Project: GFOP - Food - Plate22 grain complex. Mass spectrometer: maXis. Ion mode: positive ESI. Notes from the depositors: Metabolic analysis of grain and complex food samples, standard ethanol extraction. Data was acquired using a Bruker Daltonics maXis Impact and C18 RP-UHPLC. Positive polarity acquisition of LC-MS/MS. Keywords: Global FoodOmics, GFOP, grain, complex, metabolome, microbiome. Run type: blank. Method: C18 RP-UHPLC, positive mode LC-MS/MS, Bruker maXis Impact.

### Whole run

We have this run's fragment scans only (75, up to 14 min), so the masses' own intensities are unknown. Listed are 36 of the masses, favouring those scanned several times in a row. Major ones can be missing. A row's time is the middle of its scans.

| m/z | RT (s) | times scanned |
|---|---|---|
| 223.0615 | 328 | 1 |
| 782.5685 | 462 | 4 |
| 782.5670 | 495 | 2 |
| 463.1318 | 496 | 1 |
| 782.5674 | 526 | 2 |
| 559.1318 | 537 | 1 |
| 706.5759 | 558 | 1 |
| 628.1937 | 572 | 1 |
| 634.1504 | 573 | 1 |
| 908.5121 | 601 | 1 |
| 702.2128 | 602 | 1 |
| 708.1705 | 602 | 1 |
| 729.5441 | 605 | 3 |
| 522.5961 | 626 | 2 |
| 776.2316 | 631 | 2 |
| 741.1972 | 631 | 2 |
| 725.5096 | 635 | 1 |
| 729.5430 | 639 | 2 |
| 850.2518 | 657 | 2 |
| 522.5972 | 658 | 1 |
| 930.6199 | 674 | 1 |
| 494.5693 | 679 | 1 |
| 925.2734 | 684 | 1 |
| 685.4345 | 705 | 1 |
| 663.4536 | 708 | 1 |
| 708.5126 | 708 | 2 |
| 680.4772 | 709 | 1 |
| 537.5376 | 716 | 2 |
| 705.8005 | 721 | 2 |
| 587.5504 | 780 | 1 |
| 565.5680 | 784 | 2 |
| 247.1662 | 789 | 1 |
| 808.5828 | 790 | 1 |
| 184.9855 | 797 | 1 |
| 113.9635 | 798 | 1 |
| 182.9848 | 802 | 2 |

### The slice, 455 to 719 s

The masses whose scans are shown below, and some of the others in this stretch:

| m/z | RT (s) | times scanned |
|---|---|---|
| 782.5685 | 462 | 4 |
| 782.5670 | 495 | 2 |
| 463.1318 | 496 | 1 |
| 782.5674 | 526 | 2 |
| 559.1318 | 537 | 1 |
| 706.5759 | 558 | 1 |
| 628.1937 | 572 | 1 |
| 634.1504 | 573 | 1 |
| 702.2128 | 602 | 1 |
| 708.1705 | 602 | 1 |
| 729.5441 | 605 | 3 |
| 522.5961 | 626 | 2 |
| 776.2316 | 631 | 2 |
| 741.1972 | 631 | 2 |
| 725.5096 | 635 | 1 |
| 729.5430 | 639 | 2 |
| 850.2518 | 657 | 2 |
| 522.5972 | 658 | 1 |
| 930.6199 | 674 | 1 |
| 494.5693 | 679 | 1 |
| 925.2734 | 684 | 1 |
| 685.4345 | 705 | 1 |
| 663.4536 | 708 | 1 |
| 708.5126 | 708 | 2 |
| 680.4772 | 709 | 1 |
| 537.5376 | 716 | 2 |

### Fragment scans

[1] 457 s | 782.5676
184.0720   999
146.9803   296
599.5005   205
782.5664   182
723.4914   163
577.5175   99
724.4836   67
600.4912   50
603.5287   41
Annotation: Composition C42H82NNaO8P+; not identified further.

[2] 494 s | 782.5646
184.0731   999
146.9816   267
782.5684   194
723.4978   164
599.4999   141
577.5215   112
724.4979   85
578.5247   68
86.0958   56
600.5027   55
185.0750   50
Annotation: Composition C42H82NNaO8P+; not identified further. Class: Glycerophospholipids.
Fragment ions: m/z 86.0958 C5H12N+; m/z 146.9816 C2H5NaO4P+; m/z 599.4999 C37H68NaO4+; m/z 782.5684 precursor

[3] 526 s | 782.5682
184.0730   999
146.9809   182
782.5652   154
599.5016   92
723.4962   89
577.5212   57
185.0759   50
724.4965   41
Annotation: Composition C42H82NNaO8P+; not identified further. Class: Glycerophospholipids.
Fragment ions: m/z 146.9809 C2H5NaO4P+; m/z 577.5212 C37H69O4+; m/z 723.4962 C39H73NaO8P+; m/z 782.5652 precursor

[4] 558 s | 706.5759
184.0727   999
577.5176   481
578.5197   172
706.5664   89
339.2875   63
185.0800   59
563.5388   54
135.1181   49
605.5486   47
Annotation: Level 3: PC O-31:0 | C39H80NO7P | [M+H]+. Sum composition; the individual chains are not resolved.
Fragment ions: m/z 184.0727 C5H15NO4P+; m/z 185.0800 C9H13O4+; m/z 563.5388 C37H71O3+; m/z 577.5176 C37H69O4+; m/z 605.5486 C39H73O4+; m/z 706.5664 precursor

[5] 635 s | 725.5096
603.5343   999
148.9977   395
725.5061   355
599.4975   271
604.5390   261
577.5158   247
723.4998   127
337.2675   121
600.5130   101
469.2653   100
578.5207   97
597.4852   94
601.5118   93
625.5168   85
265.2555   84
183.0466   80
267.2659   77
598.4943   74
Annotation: Likely formula C41H73O8P ([M+H]+, ion C41H74O8P+). This scan alone may not settle the call.
Fragment ions: m/z 600.5130 C39H68O4+•; m/z 603.5343 C39H71O4+; m/z 625.5168 C41H69O4+

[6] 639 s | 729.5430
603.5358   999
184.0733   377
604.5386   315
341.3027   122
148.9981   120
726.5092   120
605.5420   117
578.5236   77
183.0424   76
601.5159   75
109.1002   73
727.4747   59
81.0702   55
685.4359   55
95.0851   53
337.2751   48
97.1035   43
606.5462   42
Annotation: Not annotated.

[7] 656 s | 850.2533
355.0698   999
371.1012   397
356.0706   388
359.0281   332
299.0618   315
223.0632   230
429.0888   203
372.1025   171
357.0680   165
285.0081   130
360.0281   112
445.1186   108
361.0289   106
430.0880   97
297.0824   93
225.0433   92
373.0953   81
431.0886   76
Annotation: Likely siloxane background ion.

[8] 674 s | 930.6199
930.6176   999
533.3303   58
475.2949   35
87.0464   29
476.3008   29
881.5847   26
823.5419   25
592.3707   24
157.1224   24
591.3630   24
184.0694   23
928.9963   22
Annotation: Best ion formula, uncertain: C51H90NNaO10P+.

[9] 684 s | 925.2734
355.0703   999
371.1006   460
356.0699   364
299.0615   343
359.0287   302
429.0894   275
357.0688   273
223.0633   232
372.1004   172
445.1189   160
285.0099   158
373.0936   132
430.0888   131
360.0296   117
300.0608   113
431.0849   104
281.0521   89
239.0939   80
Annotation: Likely siloxane background ion.

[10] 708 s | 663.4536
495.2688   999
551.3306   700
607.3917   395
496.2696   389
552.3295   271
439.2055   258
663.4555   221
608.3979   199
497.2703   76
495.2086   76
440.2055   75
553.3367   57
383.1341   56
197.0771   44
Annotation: Neutral formula C42H63O4P ([M+H]+); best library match Tris(2,4-di-tert-butylphenyl)phosphate, SMILES CC(C)(C)c1ccc(OP(=O)(Oc2ccc(C(C)(C)C)cc2C(C)(C)C)Oc2ccc(C(C)(C)C)cc2C(C)(C)C)c(C(C)(C)C)c1. Class: Organic acids and derivatives > Organic phosphoric acids and derivatives.
Fragment ions: m/z 439.2055 C26H32O4P+; m/z 551.3306 C34H48O4P+; m/z 607.3917 C38H56O4P+; m/z 608.3979 C38H57O4P+•; m/z 663.4555 precursor

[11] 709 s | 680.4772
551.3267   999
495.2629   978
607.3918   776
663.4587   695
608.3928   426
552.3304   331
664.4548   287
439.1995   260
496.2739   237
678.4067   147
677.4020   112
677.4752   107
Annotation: Best ion formula, uncertain: C42H67NO4P+. This scan alone may not settle the call.

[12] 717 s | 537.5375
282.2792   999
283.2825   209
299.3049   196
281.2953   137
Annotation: Tentatively N-[2-(hexadecanoylamino)ethyl]hexadecanamide, CCCCCCCCCCCCCCCC(=O)NCCNC(=O)CCCCCCCCCCCCCCC or a related isomer (C34H68N2O2, [M+H]+). Class: Fatty Acyls.
Fragment ions: m/z 281.2953 C18H37N2+; m/z 282.2792 C18H36NO+; m/z 299.3049 C18H39N2O+

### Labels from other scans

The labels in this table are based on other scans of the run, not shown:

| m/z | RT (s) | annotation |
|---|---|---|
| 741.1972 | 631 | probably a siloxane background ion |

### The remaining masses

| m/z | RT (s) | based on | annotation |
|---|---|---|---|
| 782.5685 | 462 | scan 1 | probably C42H82NNaO8P+ |
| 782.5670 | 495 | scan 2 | C42H82NNaO8P+ |
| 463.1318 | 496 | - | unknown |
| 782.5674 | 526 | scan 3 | C42H82NNaO8P+ |
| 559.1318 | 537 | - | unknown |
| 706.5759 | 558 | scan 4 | PC O-31:0, C39H80NO7P [M+H]+ |
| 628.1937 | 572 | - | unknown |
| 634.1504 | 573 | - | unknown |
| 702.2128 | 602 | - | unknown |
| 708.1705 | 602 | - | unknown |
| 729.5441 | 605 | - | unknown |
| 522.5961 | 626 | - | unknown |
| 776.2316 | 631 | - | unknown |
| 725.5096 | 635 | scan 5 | probably C41H73O8P [M+H]+ |
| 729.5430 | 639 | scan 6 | unknown |
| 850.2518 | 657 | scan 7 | probably a siloxane background ion |
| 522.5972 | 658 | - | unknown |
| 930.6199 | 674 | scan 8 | tentatively C51H90NNaO10P+ |
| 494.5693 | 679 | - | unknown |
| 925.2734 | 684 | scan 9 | probably a siloxane background ion |
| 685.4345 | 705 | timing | probably [M+Na]+ of the molecule that gives 663.4536 (putatively Tris(2,4-di-tert-butylphenyl)phosphate), usually a lab contaminant |
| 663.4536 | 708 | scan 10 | putatively Tris(2,4-di-tert-butylphenyl)phosphate, C42H63O4P [M+H]+, usually a lab contaminant |
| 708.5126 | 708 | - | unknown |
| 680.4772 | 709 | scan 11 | tentatively C42H67NO4P+ |
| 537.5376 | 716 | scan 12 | tentatively N-[2-(hexadecanoylamino)ethyl]hexadecanamide or an isomer, C34H68N2O2 [M+H]+, usually a lab contaminant |

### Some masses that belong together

- At 708 s, 2 masses probably come from one molecule, putatively Tris(2,4-di-tert-butylphenyl)phosphate (C42H63O4P), usually a lab contaminant: 663.4536 [M+H]+ and 685.4345 [M+Na]+.